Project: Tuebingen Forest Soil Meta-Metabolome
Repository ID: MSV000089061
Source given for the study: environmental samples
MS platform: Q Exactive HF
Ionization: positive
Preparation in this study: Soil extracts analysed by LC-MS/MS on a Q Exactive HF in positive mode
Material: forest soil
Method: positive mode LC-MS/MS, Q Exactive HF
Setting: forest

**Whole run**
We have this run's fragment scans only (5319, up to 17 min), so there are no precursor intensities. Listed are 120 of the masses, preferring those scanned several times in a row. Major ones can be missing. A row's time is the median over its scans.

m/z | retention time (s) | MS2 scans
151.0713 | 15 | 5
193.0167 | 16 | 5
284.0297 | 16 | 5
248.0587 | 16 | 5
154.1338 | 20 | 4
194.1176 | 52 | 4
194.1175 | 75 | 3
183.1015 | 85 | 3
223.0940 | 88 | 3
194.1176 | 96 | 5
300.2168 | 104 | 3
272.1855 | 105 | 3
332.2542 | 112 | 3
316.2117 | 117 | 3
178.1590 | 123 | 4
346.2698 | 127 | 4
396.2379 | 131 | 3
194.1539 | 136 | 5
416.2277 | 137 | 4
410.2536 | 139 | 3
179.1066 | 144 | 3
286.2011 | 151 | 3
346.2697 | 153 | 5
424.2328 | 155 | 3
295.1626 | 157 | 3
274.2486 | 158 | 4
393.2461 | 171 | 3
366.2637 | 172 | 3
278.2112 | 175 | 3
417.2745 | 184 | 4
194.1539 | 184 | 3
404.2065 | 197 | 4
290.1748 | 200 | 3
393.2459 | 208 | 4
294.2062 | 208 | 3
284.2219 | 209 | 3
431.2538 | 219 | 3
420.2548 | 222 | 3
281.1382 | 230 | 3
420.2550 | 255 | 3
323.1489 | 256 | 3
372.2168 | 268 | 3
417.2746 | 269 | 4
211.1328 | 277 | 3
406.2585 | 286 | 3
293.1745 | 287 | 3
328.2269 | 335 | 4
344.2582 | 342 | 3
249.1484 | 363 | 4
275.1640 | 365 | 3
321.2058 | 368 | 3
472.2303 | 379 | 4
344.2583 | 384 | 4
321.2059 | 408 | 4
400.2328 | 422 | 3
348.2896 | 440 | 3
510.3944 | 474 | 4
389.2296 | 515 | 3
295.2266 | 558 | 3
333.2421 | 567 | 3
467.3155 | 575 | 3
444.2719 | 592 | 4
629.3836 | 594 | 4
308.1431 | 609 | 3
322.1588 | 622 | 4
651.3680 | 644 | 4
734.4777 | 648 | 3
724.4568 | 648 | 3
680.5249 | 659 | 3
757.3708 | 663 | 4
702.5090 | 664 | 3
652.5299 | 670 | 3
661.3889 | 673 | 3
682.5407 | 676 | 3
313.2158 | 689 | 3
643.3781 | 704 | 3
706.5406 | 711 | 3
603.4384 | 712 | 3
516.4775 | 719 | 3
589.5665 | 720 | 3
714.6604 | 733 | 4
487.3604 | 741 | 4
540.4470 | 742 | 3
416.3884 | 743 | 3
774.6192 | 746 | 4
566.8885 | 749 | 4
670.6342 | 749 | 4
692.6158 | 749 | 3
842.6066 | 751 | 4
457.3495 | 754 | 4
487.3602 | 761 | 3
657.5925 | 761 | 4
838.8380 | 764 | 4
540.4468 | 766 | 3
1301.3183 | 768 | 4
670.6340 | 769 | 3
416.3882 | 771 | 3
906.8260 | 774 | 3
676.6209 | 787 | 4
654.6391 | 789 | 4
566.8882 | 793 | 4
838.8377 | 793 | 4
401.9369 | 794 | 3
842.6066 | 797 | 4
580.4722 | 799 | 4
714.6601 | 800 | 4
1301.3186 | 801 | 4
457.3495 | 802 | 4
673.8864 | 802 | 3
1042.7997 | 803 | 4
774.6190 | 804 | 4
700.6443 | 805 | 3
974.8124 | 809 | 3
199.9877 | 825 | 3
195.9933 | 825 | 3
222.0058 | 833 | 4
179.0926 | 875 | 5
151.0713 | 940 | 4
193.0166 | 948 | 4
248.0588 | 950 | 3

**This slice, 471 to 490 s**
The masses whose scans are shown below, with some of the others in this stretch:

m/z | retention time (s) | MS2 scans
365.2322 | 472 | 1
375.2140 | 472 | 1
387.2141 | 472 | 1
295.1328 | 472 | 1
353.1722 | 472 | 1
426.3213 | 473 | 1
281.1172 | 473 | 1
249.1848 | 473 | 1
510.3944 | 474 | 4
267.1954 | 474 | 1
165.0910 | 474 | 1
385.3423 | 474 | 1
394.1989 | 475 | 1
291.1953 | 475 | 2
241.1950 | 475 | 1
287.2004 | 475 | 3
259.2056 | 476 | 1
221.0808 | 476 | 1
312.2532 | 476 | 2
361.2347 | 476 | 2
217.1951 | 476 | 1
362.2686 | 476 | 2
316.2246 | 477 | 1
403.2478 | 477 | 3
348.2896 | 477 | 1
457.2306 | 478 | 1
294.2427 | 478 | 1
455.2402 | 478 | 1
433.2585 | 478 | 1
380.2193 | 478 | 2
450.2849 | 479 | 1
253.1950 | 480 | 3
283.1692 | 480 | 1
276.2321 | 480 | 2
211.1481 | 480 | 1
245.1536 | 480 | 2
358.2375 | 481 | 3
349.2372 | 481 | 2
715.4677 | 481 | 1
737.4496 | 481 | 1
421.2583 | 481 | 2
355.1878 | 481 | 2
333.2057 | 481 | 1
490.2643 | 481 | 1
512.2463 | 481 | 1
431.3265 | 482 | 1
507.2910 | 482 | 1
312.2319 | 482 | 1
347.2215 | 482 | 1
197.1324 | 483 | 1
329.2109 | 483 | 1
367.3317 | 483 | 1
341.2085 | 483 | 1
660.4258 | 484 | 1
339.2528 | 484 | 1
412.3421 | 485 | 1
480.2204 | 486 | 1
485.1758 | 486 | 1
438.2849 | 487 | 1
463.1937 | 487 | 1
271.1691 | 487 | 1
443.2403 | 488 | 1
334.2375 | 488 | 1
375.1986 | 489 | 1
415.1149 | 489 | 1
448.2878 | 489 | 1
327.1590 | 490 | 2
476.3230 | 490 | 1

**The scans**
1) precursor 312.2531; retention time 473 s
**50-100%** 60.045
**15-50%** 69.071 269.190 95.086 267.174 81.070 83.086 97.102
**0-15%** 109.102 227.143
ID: Composition C18H34NO3+; not identified further.
Peak formulas, by exact mass: 60.045 C2H6NO+; 69.071 C5H9+; 81.070 C6H9+; 83.086 C6H11+; 95.086 C7H11+; 97.102 C7H13+; 109.102 C8H13+

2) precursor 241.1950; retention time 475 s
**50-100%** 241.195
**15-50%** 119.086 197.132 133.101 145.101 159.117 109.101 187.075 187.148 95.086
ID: Tentative composition C18H25+.
Peak formulas, by exact mass: 95.086 C7H11+ (C11H14 lost); 109.101 C8H13+ (C10H12 lost); 119.086 C9H11+ (C9H14 lost); 187.148 C14H19+ (C4H6 lost); 197.132 C15H17+ (C3H8 lost); 241.195 C18H25+ (precursor)

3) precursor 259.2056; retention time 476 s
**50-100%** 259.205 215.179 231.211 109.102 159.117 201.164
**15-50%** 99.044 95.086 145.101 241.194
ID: Composition C18H27O+; not identified further.
Peak formulas, by exact mass: 95.086 C7H11+ (C11H16O lost); 109.102 C8H13+ (C10H14O lost); 201.164 C15H21+ (C3H6O lost); 215.179 C16H23+ (C2H4O lost); 231.211 C17H27+ (CO lost); 259.205 C18H27O+ (precursor)

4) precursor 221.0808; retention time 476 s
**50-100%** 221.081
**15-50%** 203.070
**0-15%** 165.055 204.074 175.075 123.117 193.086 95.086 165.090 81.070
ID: Likely formula C12H12O4 ([M+H]+, ion C12H13O4+).
Peak formulas, by exact mass: 81.070 C6H9+ (C6H4O4 lost); 165.055 C9H9O3+ (C3H4O lost); 165.090 C10H13O2+ (C2O2 lost); 175.075 C11H11O2+ (CH2O2 lost); 193.086 C11H13O3+ (CO lost); 203.070 C12H11O3+ (H2O lost); 221.081 C12H13O4+ (precursor)

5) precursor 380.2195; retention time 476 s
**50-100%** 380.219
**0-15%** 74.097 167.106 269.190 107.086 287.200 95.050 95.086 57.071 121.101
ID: Likely formula C22H31NO3 ([M+Na]+, ion C22H31NNaO3+). Class: Prenol lipids. Another ion of the same compound would help confirm this.
Peak formulas, by exact mass: 57.071 C4H9+; 74.097 C4H12N+; 95.050 C6H7O+; 95.086 C7H11+; 107.086 C8H11+; 167.106 C10H15O2+; 269.190 C19H25O+ (C3H6NNaO2 lost); 287.200 C19H27O2+ (C3H4NNaO lost); 380.219 C22H31NNaO3+ (precursor)

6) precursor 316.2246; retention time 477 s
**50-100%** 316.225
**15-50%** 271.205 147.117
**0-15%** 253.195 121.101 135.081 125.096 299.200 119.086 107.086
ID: Tentative composition C18H31NNaO2+. Another ion of the same compound would help confirm this.
Peak formulas, by exact mass: 107.086 C8H11+; 119.086 C9H11+ (C9H20NNaO2 lost); 125.096 C8H13O+ (C10H18NNaO lost); 135.081 C9H11O+ (C9H20NNaO lost); 316.225 C18H31NNaO2+ (precursor)

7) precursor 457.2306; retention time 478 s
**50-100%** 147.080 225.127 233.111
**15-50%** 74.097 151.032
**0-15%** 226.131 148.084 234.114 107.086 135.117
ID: Low-mass fragments fit 147.080 C10H11O+, 107.086 C8H11+. Formula candidates: C29H33N2OS+ 0.26.

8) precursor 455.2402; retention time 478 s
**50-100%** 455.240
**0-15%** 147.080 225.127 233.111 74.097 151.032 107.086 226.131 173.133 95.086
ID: Tentative composition C25H36NaO6+.
Peak formulas, by exact mass: 95.086 C7H11+; 107.086 C8H11+; 147.080 C10H11O+; 225.127 C16H17O+; 455.240 C25H36NaO6+ (precursor)

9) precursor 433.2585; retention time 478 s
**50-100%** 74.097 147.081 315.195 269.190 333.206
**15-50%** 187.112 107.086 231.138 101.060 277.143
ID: Likely formula C25H36O6 ([M+H]+, ion C25H37O6+).
Peak formulas, by exact mass: 101.060 C5H9O2+; 107.086 C8H11+; 147.081 C10H11O+; 187.112 C13H15O+; 231.138 C15H19O2+; 269.190 C19H25O+ (C6H12O5 lost); 277.143 C16H21O4+ (C9H16O2 lost); 315.195 C20H27O3+ (C5H10O3 lost); 333.206 C20H29O4+ (C5H8O2 lost)

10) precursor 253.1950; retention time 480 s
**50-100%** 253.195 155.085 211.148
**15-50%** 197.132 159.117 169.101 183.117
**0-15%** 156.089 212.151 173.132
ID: Composition C19H25+; not identified further.
Peak formulas, by exact mass: 155.085 C12H11+ (C7H14 lost); 169.101 C13H13+ (C6H12 lost); 183.117 C14H15+ (C5H10 lost); 197.132 C15H17+ (C4H8 lost); 211.148 C16H19+ (C3H6 lost); 253.195 C19H25+ (precursor)

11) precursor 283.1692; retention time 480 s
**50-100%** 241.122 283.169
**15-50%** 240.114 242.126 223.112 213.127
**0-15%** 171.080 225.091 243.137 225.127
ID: Composition C19H23O2+; not identified further.
Structure candidates for C19H22O2 [M+H]+, most likely first: 12-hydroxy-1-oxo-20-norabieta-5(10),6,8,11,13-pentaene, CC(C)c1cc2ccc3c(c2cc1O)C(=O)CCC3(C)C 0.07; CC1=C2C=Cc3c(ccc(C(C)C)c3O)C2(C)CCC1=O (in silico) 0.05; none of these 0.88
Peak formulas, by exact mass: 171.080 C12H11O+ (C7H12O lost); 213.127 C15H17O+ (C4H6O lost); 223.112 C16H15O+ (C3H8O lost); 225.091 C15H13O2+ (C4H10 lost); 225.127 C16H17O+ (C3H6O lost); 240.114 C16H16O2+•; 241.122 C16H17O2+ (C3H6 lost); 283.169 C19H23O2+ (precursor)

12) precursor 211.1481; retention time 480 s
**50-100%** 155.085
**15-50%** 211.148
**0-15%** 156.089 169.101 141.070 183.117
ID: Composition C16H19+; not identified further.
Peak formulas, by exact mass: 141.070 C11H9+ (C5H10 lost); 155.085 C12H11+ (C4H8 lost); 169.101 C13H13+ (C3H6 lost); 211.148 C16H19+ (precursor)

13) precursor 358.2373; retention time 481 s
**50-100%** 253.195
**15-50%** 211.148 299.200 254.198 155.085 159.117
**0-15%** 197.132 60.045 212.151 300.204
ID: Composition C22H32NO3+; not identified further.
Peak formulas, by exact mass: 60.045 C2H6NO+; 155.085 C12H11+; 197.132 C15H17+ (C7H15NO3 lost); 211.148 C16H19+ (C6H13NO3 lost); 253.195 C19H25+ (C3H7NO3 lost); 299.200 C20H27O2+ (C2H5NO lost)

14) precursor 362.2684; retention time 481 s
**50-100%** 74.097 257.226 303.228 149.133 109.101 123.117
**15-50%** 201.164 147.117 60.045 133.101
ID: Likely formula C22H35NO3 ([M+H]+, ion C22H36NO3+).
Peak formulas, by exact mass: 60.045 C2H6NO+; 74.097 C4H12N+; 109.101 C8H13+; 149.133 C11H17+; 201.164 C15H21+ (C7H15NO3 lost); 257.226 C19H29+ (C3H7NO3 lost)

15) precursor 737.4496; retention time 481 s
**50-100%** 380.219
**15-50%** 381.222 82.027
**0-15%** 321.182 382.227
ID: Elutes with scan 5, and the two masses fit one molecule, C22H31NO3, as [M+Na]+ there and [2M+Na]+ here. The ion is then C44H62N2NaO6+.
Peak formulas, by exact mass: 82.027 C2H5NNaO+; 380.219 C22H31NNaO3+

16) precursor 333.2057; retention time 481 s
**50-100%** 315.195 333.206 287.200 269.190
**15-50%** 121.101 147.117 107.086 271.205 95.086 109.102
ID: Composition C20H29O4+; not identified further.
Peak formulas, by exact mass: 95.086 C7H11+; 107.086 C8H11+; 109.102 C8H13+; 269.190 C19H25O+ (CH2O2 + H2O lost); 287.200 C19H27O2+ (CH2O2 lost); 315.195 C20H27O3+ (H2O lost); 333.206 C20H29O4+ (precursor)

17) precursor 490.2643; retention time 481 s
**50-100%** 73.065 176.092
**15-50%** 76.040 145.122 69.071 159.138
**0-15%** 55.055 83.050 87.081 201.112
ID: Tentative composition C23H40NO10+.
Peak formulas, by exact mass: 55.055 C4H7+; 69.071 C5H9+; 73.065 C4H9O+; 83.050 C5H7O+; 87.081 C5H11O+; 145.122 C8H17O2+; 159.138 C9H19O2+; 176.092 C7H14NO4+; 201.112 C10H17O4+

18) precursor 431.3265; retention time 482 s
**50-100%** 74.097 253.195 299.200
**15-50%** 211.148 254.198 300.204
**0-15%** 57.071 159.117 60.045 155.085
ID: Tentative composition C26H43N2O3+.
Peak formulas, by exact mass: 57.071 C4H9+; 60.045 C2H6NO+; 74.097 C4H12N+; 155.085 C12H11+; 211.148 C16H19+; 253.195 C19H25+ (C7H18N2O3 lost); 299.200 C20H27O2+ (C6H16N2O lost)

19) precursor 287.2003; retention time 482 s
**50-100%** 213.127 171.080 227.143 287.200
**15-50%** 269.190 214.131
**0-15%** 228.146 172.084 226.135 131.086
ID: Composition C19H27O2+; not identified further.
Peak formulas, by exact mass: 171.080 C12H11O+ (C7H16O lost); 213.127 C15H17O+ (C4H10O lost); 227.143 C16H19O+ (C3H8O lost); 269.190 C19H25O+ (H2O lost); 287.200 C19H27O2+ (precursor)

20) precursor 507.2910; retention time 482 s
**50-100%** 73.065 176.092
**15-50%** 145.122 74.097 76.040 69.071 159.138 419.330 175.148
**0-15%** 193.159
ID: Low-mass fragments fit 159.138 C9H19O2+, 145.122 C8H17O2+, 76.040 C2H6NO2+, 74.097 C4H12N+.

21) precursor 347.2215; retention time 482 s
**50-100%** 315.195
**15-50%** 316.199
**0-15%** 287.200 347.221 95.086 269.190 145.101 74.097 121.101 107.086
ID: Composition C21H31O4+; not identified further.
Peak formulas, by exact mass: 95.086 C7H11+; 107.086 C8H11+; 269.190 C19H25O+ (C2H6O3 lost); 315.195 C20H27O3+ (CH4O lost); 347.221 C21H31O4+ (precursor)

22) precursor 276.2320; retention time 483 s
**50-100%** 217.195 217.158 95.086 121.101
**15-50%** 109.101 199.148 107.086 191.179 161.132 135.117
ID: Tentative composition C18H30NO+.
Peak formulas, by exact mass: 95.086 C7H11+ (C11H19NO lost); 107.086 C8H11+ (C10H19NO lost); 109.101 C8H13+ (C10H17NO lost); 161.132 C12H17+ (C6H13NO lost); 191.179 C14H23+ (C4H7NO lost); 199.148 C15H19+; 217.158 C15H21O+ (C3H9N lost); 217.195 C16H25+ (C2H5NO lost)

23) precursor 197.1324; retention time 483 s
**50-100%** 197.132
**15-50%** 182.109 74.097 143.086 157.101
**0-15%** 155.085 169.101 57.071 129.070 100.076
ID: Composition C15H17+; not identified further. Possibly formed in the source.
Peak formulas, by exact mass: 57.071 C4H9+ (C11H8 lost); 129.070 C10H9+ (C5H8 lost); 143.086 C11H11+ (C4H6 lost); 155.085 C12H11+ (C3H6 lost); 157.101 C12H13+ (C3H4 lost); 169.101 C13H13+ (C2H4 lost); 182.109 C14H14+•; 197.132 C15H17+ (precursor)

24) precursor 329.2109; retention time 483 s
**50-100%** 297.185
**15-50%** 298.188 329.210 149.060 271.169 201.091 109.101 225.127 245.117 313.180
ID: Composition C21H29O3+; not identified further.
Peak formulas, by exact mass: 109.101 C8H13+; 149.060 C9H9O2+ (C12H20O lost); 201.091 C13H13O2+ (C8H16O lost); 225.127 C16H17O+ (C5H12O2 lost); 245.117 C15H17O3+ (C6H12 lost); 271.169 C18H23O2+ (C3H6O lost); 297.185 C20H25O2+ (CH4O lost); 313.180 C20H25O3+ (CH4 lost); 329.210 C21H29O3+ (precursor)

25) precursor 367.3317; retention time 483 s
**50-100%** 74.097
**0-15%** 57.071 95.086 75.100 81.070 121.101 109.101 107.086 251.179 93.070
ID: A weak lead: FA 18:3;O amide of isobutylamine, C22H39NO2, [M+NH4]+. This scan alone may not settle the call.
Peak formulas, by exact mass: 57.071 C4H9+; 74.097 C4H12N+; 81.070 C6H9+; 93.070 C7H9+; 95.086 C7H11+; 107.086 C8H11+; 109.101 C8H13+

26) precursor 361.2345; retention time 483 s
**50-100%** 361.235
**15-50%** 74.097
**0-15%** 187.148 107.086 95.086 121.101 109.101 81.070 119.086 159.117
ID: Likely formula C20H34O4 ([M+Na]+, ion C20H34NaO4+).
Peak formulas, by exact mass: 81.070 C6H9+; 95.086 C7H11+; 107.086 C8H11+; 109.101 C8H13+; 119.086 C9H11+; 187.148 C14H19+; 361.235 C20H34NaO4+ (precursor)

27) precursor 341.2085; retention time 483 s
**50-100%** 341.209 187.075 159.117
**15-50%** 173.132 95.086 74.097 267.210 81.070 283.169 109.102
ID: Likely formula C20H30O3 ([M+Na]+, ion C20H30NaO3+).
Peak formulas, by exact mass: 81.070 C6H9+; 95.086 C7H11+; 109.102 C8H13+; 187.075 C12H11O2+; 341.209 C20H30NaO3+ (precursor)

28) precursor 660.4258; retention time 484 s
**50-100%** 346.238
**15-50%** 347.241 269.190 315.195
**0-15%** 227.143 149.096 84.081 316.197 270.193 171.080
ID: Low-mass fragments fit 84.081 C5H10N+.

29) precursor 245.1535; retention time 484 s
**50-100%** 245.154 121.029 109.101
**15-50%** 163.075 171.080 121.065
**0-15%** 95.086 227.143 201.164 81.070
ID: Composition C16H21O2+; not identified further.
Peak formulas, by exact mass: 81.070 C6H9+ (C10H12O2 lost); 95.086 C7H11+ (C9H10O2 lost); 109.101 C8H13+ (C8H8O2 lost); 121.029 C7H5O2+ (C9H16 lost); 121.065 C8H9O+ (C8H12O lost); 163.075 C10H11O2+ (C6H10 lost); 171.080 C12H11O+ (C4H10O lost); 201.164 C15H21+ (CO2 lost); 227.143 C16H19O+ (H2O lost); 245.154 C16H21O2+ (precursor)

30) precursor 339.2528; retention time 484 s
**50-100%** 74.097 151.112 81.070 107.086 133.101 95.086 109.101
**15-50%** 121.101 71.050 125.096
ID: Likely formula C20H34O4 ([M+H]+, ion C20H35O4+).
Structure candidates for C20H34O4 [M+H]+, most likely first: aphidicolin, CC1(CO)C(O)CCC2(C)C1CCC1CC3CC12CCC3(O)CO 0.44; Sterebin E, CC(C=CC1C(C)(O)C(O)C(O)C2C(C)(C)CCCC21C)=CCO 0.05; CC1CCC2C(C)(CO)C(O)CCC2(C)C12CCC1(CCOC1)O2 0.04; none of these 0.47
Peak formulas, by exact mass: 71.050 C4H7O+; 81.070 C6H9+; 95.086 C7H11+; 107.086 C8H11+; 109.101 C8H13+; 125.096 C8H13O+; 151.112 C10H15O+ (C10H20O3 lost)

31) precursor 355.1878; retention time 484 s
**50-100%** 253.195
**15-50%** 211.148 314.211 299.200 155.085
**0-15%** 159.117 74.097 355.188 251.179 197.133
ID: Likely formula C20H28O4 ([M+Na]+, ion C20H28NaO4+). This scan alone may not settle the call.
Peak formulas, by exact mass: 155.085 C12H11+; 197.133 C15H17+ (C5H11NaO4 lost); 211.148 C16H19+ (C4H9NaO4 lost); 251.179 C19H23+; 253.195 C19H25+ (CH3NaO4 lost); 355.188 C20H28NaO4+ (precursor)

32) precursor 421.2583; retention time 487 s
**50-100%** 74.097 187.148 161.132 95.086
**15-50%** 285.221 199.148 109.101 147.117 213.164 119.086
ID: Tentative composition C24H37O6+. Another ion of the same compound would help confirm this.
Peak formulas, by exact mass: 95.086 C7H11+; 109.101 C8H13+; 119.086 C9H11+; 161.132 C12H17+; 187.148 C14H19+; 199.148 C15H19+; 213.164 C16H21+; 285.221 C20H29O+ (C4H8O5 lost)

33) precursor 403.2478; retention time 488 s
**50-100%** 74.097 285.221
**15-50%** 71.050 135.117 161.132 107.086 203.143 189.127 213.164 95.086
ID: Composition C24H35O5+; not identified further. Class: Prenol lipids.
Peak formulas, by exact mass: 71.050 C4H7O+; 95.086 C7H11+; 107.086 C8H11+; 161.132 C12H17+; 189.127 C13H17O+; 203.143 C14H19O+; 213.164 C16H21+ (C8H14O5 lost); 285.221 C20H29O+ (C4H6O4 lost)

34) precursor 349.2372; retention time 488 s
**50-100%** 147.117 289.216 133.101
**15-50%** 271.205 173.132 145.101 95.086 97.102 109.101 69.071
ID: Likely formula C21H32O4 ([M+H]+, ion C21H33O4+).
Peak formulas, by exact mass: 69.071 C5H9+; 95.086 C7H11+; 97.102 C7H13+; 109.101 C8H13+; 271.205 C19H27O+ (C2H6O3 lost); 289.216 C19H29O2+ (C2H4O2 lost)

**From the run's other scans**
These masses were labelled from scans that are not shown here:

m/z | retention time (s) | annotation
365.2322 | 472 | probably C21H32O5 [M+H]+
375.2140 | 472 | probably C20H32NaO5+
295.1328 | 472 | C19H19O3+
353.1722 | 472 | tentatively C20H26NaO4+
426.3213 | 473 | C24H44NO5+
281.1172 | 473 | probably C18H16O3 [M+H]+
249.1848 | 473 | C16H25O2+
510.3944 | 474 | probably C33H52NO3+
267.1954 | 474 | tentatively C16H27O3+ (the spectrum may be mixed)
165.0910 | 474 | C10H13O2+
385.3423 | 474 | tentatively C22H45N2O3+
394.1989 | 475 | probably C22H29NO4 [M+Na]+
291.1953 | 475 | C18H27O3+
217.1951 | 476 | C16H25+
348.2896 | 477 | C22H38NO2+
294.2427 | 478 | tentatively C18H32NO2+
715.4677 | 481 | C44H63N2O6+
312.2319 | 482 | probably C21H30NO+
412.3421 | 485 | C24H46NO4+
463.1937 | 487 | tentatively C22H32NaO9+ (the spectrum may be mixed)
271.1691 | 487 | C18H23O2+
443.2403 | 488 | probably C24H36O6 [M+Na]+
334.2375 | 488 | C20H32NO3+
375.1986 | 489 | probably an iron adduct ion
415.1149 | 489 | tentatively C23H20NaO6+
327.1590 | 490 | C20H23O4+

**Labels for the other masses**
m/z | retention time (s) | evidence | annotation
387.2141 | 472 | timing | probably [M+Na]+ of the molecule that gives 365.2322 (C21H32O5)
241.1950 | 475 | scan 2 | tentatively C18H25+
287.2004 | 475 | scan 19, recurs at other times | C19H27O2+ (perhaps background, or a peak's tail)
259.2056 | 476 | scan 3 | C18H27O+
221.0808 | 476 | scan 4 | probably C12H12O4 [M+H]+
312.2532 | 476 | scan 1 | C18H34NO3+
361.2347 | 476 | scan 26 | probably C20H34O4 [M+Na]+
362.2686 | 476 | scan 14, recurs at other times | probably C22H35NO3 [M+H]+ (perhaps background, or a peak's tail)
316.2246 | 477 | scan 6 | tentatively C18H31NNaO2+
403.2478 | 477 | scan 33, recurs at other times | C24H35O5+ (perhaps background, or a peak's tail)
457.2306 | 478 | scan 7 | unknown
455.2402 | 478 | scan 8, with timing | probably [M+Na]+ of the molecule that gives 433.2585 (C25H36O6)
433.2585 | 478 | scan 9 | probably C25H36O6 [M+H]+
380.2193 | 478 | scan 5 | probably C22H31NO3 [M+Na]+
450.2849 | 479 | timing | probably [M+NH4]+ of the molecule that gives 433.2585 (C25H36O6)
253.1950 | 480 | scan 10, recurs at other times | C19H25+ (perhaps background, or a peak's tail)
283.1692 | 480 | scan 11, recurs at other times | C19H23O2+ (perhaps background, or a peak's tail)
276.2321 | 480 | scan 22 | tentatively C18H30NO+
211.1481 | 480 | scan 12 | C16H19+
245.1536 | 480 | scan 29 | C16H21O2+
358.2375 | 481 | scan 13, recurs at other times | C22H32NO3+ (perhaps background, or a peak's tail)
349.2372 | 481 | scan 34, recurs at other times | probably C21H32O4 [M+H]+ (perhaps background, or a peak's tail)
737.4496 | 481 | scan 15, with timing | probably [2M+Na]+ of the molecule that gives 380.2193 (C22H31NO3)
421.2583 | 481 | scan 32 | tentatively C24H37O6+
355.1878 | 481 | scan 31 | probably C20H28O4 [M+Na]+
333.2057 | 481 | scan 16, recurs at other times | C20H29O4+ (perhaps background, or a peak's tail)
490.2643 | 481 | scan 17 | tentatively C23H40NO10+
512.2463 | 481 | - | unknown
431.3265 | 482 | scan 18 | tentatively C26H43N2O3+
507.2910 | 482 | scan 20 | unknown
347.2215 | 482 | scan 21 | C21H31O4+
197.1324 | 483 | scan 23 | C15H17+
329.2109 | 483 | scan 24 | C21H29O3+
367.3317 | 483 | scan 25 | tentatively FA 18:3;O amide of isobutylamine, C22H39NO2 [M+NH4]+
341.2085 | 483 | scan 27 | probably C20H30O3 [M+Na]+
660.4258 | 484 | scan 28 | unknown
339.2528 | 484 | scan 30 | probably C20H34O4 [M+H]+
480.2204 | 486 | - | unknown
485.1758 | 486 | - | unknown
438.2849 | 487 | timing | probably [M+NH4]+ of the molecule that gives 443.2403 (C24H36O6)
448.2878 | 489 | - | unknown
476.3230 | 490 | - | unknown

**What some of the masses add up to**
- At 472 s, 2 masses probably come from one molecule, C21H32O5: 365.2322 [M+H]+ and 387.2141 [M+Na]+.
- At 478 s, 3 masses probably come from one molecule, C25H36O6: 433.2585 [M+H]+, 455.2402 [M+Na]+ and 450.2849 [M+NH4]+.
- At 478 s, 2 masses probably come from one molecule, C22H31NO3: 380.2193 [M+Na]+ and 737.4496 [2M+Na]+.
- At 488 s, 2 masses probably come from one molecule, C24H36O6: 443.2403 [M+Na]+ and 438.2849 [M+NH4]+.